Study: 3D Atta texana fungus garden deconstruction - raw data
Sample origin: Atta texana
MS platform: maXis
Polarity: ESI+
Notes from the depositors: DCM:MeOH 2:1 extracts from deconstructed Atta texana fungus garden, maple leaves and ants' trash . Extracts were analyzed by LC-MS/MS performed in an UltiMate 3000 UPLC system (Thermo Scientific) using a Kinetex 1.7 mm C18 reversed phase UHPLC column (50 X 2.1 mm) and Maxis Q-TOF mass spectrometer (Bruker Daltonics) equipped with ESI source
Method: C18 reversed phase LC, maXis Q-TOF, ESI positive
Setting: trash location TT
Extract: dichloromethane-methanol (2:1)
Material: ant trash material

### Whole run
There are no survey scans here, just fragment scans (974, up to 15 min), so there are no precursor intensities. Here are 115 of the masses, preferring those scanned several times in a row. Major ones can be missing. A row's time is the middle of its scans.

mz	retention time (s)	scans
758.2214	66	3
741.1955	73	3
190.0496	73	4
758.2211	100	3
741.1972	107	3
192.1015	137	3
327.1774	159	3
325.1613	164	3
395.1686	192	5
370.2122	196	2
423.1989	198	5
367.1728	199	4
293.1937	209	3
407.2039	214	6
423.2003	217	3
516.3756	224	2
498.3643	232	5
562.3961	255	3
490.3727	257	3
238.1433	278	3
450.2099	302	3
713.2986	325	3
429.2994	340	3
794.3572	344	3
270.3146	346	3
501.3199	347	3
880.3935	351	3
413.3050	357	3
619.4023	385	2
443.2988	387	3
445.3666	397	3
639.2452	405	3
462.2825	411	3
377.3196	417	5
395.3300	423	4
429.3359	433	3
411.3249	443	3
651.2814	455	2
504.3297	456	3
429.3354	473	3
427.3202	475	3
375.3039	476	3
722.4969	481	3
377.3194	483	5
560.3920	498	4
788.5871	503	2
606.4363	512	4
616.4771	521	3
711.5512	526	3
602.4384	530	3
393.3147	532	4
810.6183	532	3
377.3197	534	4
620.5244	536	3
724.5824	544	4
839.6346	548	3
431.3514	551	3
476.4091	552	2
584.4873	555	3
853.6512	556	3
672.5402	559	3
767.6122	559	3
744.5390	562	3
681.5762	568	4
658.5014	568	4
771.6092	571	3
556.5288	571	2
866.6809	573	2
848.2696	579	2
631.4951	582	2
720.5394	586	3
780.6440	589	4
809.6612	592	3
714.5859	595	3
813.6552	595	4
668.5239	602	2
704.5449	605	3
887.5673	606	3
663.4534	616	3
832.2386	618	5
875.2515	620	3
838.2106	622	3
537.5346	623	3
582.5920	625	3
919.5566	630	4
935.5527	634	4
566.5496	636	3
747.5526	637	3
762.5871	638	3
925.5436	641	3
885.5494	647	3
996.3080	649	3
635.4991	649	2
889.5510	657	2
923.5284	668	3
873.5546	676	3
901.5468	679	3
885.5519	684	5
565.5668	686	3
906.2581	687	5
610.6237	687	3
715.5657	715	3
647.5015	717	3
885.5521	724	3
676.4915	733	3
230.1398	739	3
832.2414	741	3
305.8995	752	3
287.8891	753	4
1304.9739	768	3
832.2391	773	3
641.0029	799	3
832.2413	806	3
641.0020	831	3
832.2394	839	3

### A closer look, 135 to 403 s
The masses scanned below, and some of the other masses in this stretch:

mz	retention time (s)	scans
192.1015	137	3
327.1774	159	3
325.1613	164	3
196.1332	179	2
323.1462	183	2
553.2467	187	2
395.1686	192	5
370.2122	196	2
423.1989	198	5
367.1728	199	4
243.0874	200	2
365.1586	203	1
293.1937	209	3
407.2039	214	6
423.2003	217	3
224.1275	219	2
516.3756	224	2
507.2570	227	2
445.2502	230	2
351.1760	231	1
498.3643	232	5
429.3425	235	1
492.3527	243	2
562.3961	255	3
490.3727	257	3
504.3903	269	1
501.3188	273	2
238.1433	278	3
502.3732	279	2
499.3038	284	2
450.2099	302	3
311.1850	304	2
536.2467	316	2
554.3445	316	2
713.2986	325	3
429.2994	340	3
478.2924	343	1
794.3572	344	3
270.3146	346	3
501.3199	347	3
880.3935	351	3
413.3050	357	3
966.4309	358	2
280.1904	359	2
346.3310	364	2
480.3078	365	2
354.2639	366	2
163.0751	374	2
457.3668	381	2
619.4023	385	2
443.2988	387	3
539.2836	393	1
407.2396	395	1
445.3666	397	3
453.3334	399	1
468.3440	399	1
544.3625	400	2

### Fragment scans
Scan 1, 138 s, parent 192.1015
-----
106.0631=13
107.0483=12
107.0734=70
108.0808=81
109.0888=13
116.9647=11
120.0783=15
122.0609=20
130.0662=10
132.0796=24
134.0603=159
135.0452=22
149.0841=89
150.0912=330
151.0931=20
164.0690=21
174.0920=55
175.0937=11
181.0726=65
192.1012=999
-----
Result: The ion is C11H14NO2+. Likely class: Pyridines and derivatives.
Peak assignments:
107.0734 C7H9N+•
108.0808 C7H10N+ (loss of C4H4O2)
122.0609 C7H8NO+ (loss of C4H6O)
134.0603 C8H8NO+ (loss of C3H6O)
149.0841 C9H11NO+•
150.0912 C9H12NO+ (loss of C2H2O)
174.0920 C11H12NO+ (loss of H2O)
192.1012 C11H14NO2+ (precursor)

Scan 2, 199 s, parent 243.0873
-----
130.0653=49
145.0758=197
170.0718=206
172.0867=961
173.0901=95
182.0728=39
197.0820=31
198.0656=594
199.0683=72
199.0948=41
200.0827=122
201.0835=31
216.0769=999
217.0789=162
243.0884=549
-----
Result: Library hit: lumichrome; C12H10N4O2; [M+H]+; Cc1cc2nc3[nH]c(=O)[nH]c(=O)c3nc2cc1C. (Organoheterocyclic compounds / Pteridines and derivatives).
Peak assignments:
130.0653 C9H8N+
145.0758 C9H9N2+ (loss of C3H2N2O2)
170.0718 C10H8N3+ (loss of C2H3NO2)
172.0867 C10H10N3+ (loss of C2HNO2)
197.0820 C11H9N4+ (loss of CH2O2)
198.0656 C11H8N3O+ (loss of CH3NO)
200.0827 C11H10N3O+ (loss of HNCO)
216.0769 C11H10N3O2+ (loss of HCN)
243.0884 C12H11N4O2+ (precursor)

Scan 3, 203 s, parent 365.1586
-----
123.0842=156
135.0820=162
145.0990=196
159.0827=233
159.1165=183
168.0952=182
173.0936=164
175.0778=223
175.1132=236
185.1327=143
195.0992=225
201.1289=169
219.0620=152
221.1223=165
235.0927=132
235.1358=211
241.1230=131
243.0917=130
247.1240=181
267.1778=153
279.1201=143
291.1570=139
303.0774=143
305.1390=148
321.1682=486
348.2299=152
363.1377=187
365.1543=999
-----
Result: Losses from the precursor: CO2 to 321.1682, C2H4O2 to 305.1390. Fragments with one fitting formula: 159.1165 C12H15+. No formula scored well. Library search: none.

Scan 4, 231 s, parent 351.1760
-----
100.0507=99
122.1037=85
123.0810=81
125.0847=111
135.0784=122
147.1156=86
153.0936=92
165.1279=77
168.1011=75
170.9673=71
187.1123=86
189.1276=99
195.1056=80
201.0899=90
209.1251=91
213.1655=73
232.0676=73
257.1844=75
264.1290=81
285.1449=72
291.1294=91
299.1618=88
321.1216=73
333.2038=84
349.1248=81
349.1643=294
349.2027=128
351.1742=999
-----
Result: Fragments with one fitting formula: 165.1279 C11H17O+, 123.0810 C8H11O+. No formula scored well. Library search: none.

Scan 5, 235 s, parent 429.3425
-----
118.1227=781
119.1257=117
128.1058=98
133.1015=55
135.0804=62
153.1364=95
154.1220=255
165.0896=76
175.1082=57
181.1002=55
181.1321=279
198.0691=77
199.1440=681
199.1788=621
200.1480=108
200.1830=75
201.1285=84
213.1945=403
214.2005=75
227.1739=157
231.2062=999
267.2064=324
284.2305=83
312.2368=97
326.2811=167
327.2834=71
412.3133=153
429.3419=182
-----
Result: Formula candidates: C22H45N4O4+, score 0.80. If C22H45N4O4+: peaks explained: 267.2064 C15H27N2O2+, 231.2062 C12H27N2O2+, 199.1440 C10H19N2O2+, 181.1002 C14H13+, 175.1082 C7H15N2O3+, 154.1220 C9H16NO+, 135.0804 C9H11O+, 133.1015 C10H13+, 118.1227 C6H16NO+. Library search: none.

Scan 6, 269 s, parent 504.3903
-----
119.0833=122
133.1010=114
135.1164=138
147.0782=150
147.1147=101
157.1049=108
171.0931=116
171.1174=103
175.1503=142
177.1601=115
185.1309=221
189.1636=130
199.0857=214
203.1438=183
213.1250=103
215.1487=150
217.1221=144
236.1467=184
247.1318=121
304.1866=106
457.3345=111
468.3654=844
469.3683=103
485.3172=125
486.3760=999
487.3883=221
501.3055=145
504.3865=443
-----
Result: Ion formula probably C27H54NO7+.

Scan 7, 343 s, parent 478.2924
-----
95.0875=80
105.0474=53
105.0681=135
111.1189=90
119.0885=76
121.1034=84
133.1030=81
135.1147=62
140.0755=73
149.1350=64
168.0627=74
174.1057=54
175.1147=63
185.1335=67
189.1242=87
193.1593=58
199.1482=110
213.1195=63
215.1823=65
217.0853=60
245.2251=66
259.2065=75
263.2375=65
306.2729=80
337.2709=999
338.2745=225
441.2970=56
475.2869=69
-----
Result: Fragments are those of a lysophosphatidylethanolamine. Mass fits LPE 18:2, C23H44NO7P, as [M+H]+. Double-bond position and branching are not determined.
Peak assignments:
193.1593 C13H21O+
199.1482 C15H19+
217.0853 C13H13O3+
245.2251 C18H29+
259.2065 C18H27O+
263.2375 C18H31O+

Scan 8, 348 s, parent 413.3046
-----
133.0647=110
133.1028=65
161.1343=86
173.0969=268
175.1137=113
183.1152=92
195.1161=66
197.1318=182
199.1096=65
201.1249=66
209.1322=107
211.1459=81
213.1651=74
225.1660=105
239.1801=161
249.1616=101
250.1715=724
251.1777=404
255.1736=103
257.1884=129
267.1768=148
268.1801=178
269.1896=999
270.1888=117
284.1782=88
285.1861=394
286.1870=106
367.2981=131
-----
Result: The ion is C27H41O3+.
Peak assignments:
133.0647 C9H9O+
173.0969 C12H13O+
195.1161 C15H15+
197.1318 C15H17+
209.1322 C16H17+
239.1801 C18H23+
250.1715 C19H22+•
255.1736 C18H23O+
257.1884 C18H25O+
269.1896 C19H25O+
285.1861 C19H25O2+
367.2981 C26H39O+ (loss of CH2O2)

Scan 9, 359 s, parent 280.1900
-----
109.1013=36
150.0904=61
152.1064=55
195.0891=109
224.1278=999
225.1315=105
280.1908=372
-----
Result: Ion C16H26NO3+, likely [M+H]+ of C16H25NO3; structure open.
Peak assignments:
150.0904 C9H12NO+
152.1064 C9H14NO+
195.0891 C10H13NO3+•
224.1278 C12H18NO3+ (loss of C4H8)
280.1908 C16H26NO3+ (precursor)

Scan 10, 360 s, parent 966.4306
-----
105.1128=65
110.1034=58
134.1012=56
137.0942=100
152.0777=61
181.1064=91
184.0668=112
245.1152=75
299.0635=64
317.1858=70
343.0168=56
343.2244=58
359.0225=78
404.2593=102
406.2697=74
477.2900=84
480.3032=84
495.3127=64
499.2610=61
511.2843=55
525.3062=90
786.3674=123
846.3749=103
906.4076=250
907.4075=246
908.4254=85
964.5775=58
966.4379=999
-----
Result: Losses from the precursor: C2H4O2 to 906.4076, C6H12O6 to 786.3674. Fragments with one fitting formula: 105.1128 C3H13N4+. No formula scored well. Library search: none.

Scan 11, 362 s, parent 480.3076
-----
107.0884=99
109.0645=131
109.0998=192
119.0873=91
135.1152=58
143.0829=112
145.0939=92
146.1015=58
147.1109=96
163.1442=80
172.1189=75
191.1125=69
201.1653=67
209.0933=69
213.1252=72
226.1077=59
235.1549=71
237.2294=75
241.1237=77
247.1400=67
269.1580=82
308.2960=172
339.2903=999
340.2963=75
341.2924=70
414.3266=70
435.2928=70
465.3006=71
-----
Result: [M+H]+ of LPE 18:1, C23H46NO7P (rule-based lipid annotation). The chain is known only by its carbons and double bonds.
Peak assignments:
109.0645 C7H9O+
209.0933 C8H18O4P+
213.1252 C8H22O4P+
226.1077 C11H16NO4+
308.2960 C20H38NO+
339.2903 C21H39O3+

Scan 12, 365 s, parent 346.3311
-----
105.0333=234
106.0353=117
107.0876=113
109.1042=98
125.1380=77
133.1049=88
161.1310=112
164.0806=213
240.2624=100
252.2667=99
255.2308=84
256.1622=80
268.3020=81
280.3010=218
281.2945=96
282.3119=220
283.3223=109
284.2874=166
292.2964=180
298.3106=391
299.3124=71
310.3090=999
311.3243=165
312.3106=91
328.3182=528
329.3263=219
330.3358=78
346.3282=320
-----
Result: The ion is C20H44NO3+.

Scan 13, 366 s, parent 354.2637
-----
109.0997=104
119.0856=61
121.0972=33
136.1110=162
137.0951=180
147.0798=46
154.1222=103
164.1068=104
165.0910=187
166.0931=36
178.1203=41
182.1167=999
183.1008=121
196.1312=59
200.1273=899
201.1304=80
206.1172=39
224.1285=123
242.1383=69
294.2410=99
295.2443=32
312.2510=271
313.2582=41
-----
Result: The ion is C20H36NO4+.
Peak assignments:
119.0856 C9H11+
136.1110 C9H14N+
137.0951 C9H13O+
147.0798 C10H11O+
154.1222 C9H16NO+
164.1068 C10H14NO+
165.0910 C10H13O2+
182.1167 C10H16NO2+
183.1008 C10H15O3+
200.1273 C10H18NO3+
224.1285 C12H18NO3+
242.1383 C12H20NO4+
294.2410 C18H32NO2+ (loss of C2H4O2)

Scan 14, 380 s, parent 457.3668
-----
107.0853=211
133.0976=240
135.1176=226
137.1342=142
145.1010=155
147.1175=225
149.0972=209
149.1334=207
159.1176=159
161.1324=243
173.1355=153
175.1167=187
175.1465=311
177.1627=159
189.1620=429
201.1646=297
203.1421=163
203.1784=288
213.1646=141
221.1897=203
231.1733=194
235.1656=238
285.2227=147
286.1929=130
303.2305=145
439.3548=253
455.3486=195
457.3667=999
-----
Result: The ion is C30H49O3+.

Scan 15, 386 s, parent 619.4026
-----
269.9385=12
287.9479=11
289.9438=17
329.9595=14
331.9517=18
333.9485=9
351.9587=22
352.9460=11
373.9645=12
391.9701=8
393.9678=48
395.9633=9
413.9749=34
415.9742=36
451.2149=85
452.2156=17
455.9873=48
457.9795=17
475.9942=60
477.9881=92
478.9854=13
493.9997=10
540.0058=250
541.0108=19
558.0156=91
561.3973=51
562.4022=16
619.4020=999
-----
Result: Ion formula probably C30H60NaO11+.

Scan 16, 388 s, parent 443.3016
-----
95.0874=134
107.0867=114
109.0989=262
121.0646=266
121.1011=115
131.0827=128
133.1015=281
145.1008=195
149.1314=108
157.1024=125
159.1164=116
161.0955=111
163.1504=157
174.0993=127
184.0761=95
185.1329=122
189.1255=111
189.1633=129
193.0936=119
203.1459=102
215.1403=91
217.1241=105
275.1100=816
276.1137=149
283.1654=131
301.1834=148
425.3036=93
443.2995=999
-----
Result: Fragments with one fitting formula: 159.1164 C12H15+, 145.1008 C11H13+, 133.1015 C10H13+, 121.1011 C9H13+. No formula scored well. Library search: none.

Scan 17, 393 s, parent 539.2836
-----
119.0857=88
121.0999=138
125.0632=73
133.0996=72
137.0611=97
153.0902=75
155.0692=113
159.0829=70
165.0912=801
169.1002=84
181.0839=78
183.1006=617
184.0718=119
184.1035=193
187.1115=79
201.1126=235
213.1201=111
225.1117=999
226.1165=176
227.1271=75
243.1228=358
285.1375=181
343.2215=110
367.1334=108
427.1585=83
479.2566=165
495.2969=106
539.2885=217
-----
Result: Ion C26H44NaO10+, likely [M+Na]+ of C26H44O10; structure open.
Peak assignments:
119.0857 C9H11+
153.0902 C9H13O2+
155.0692 C8H11O3+
165.0912 C10H13O2+
169.1002 C13H13+
181.0839 C8H14NaO3+
183.1006 C10H15O3+
187.1115 C13H15O+
201.1126 C10H17O4+
225.1117 C12H17O4+
227.1271 C12H19O4+
243.1228 C12H19O5+
427.1585 C18H28NaO10+
539.2885 C26H44NaO10+ (precursor)

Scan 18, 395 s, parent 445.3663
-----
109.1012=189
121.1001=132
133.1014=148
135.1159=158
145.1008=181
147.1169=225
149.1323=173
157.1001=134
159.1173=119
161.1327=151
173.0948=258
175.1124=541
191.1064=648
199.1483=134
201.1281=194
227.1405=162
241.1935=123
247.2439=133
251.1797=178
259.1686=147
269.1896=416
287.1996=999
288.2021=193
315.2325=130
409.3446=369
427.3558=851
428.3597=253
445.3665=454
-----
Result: The ion is C29H49O3+.
Peak assignments:
109.1012 C8H13+
121.1001 C9H13+
133.1014 C10H13+
135.1159 C10H15+
145.1008 C11H13+
147.1169 C11H15+
149.1323 C11H17+
157.1001 C12H13+
159.1173 C12H15+
161.1327 C12H17+
175.1124 C12H15O+
191.1064 C12H15O2+
199.1483 C15H19+
201.1281 C14H17O+
259.1686 C17H23O2+
287.1996 C19H27O2+
315.2325 C21H31O2+
409.3446 C29H45O+ (loss of 2 H2O)
427.3558 C29H47O2+ (loss of H2O)
445.3665 C29H49O3+ (precursor)

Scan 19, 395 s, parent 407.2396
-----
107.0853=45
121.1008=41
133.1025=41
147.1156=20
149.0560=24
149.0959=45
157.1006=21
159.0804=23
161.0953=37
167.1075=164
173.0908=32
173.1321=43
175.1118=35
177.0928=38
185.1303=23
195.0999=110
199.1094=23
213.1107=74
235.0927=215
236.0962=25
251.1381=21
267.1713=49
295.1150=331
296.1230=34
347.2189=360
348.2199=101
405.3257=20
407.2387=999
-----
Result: Ion C21H36NaO6+, likely [M+Na]+ of C21H36O6; structure open.
Peak assignments:
107.0853 C8H11+
121.1008 C9H13+
149.0959 C10H13O+
157.1006 C12H13+
159.0804 C11H11O+
161.0953 C11H13O+
167.1075 C10H15O2+
173.1321 C13H17+
175.1118 C12H15O+
195.0999 C9H16NaO3+
199.1094 C12H16NaO+
235.0927 C11H16NaO4+
295.1150 C13H20NaO6+
347.2189 C19H32NaO4+ (loss of C2H4O2)
407.2387 C21H36NaO6+ (precursor)

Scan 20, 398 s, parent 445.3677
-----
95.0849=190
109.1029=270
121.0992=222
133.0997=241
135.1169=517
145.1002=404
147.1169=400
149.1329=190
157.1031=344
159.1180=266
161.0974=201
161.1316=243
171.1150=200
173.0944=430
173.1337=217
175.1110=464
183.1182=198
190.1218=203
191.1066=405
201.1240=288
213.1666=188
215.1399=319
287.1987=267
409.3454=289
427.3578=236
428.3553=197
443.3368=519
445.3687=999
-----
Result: The ion is C29H49O3+.

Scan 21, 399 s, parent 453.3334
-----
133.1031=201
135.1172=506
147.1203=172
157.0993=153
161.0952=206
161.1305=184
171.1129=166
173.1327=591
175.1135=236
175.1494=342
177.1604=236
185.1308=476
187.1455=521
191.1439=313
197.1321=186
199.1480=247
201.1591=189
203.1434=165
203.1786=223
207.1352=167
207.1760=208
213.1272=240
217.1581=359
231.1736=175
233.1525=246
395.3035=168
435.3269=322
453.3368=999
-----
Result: The ion is C30H45O3+. This scan alone may not settle the call.

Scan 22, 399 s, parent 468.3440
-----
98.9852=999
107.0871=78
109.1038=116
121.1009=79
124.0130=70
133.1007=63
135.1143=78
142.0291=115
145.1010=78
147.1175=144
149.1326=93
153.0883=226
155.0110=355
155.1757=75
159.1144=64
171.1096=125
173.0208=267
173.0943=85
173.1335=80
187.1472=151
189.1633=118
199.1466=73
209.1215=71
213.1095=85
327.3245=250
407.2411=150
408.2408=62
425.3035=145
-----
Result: Ion formula probably C23H51NO6P+.

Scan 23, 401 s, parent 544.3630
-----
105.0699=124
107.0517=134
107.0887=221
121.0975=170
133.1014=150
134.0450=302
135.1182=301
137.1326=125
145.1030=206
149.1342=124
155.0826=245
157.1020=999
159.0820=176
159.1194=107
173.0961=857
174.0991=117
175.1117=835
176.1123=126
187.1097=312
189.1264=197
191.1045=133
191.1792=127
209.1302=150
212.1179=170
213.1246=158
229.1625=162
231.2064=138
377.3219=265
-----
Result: Ion formula probably C32H50NO6+. This scan alone may not settle the call.
Peak assignments:
105.0699 C8H9+
133.1014 C10H13+
137.1326 C10H17+
157.1020 C12H13+
173.0961 C12H13O+
175.1117 C12H15O+
189.1264 C13H17O+
191.1792 C14H23+
377.3219 C28H41+

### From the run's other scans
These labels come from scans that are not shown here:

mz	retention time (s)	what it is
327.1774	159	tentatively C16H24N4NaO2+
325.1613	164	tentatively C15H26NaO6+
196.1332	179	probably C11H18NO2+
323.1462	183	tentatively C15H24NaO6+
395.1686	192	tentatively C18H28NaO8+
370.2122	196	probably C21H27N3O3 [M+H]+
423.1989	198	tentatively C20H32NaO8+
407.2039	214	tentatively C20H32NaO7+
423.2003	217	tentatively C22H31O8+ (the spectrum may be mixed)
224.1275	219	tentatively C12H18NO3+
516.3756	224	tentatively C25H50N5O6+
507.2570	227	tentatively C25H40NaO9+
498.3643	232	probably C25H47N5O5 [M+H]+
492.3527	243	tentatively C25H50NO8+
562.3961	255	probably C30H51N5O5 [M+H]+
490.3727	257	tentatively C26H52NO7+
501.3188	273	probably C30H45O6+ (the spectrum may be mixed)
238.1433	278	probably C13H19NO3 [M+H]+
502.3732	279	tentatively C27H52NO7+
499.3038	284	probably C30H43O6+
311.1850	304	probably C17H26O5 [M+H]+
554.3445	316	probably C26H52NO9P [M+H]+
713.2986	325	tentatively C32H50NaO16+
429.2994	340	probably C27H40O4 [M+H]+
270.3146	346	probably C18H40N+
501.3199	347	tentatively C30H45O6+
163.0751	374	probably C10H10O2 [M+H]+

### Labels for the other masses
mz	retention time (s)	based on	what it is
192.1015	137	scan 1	C11H14NO2+
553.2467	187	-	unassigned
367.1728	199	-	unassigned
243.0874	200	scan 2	putatively lumichrome, C12H10N4O2 [M+H]+
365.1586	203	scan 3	unassigned
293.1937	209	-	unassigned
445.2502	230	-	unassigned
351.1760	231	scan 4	unassigned
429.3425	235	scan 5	unassigned
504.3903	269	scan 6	tentatively C27H54NO7+
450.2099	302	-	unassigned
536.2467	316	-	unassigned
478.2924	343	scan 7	LPE 18:2, C23H44NO7P [M+H]+
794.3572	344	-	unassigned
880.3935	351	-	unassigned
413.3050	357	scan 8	C27H41O3+
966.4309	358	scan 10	unassigned
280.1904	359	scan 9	probably C16H25NO3 [M+H]+
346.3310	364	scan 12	probably C20H44NO3+
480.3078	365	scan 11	LPE 18:1, C23H46NO7P [M+H]+
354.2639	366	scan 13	C20H36NO4+
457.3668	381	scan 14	probably C30H49O3+
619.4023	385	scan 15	tentatively C30H60NaO11+, in a PEG-type series, so probably a contaminant
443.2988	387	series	probably a PEG-type polymer or detergent, one of a series with steps of C2H4O
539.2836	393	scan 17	probably C26H44O10 [M+Na]+
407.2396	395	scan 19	probably C21H36O6 [M+Na]+
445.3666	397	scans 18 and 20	C29H49O3+
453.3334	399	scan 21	probably C30H45O3+
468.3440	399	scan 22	tentatively C23H51NO6P+
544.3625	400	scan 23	tentatively C32H50NO6+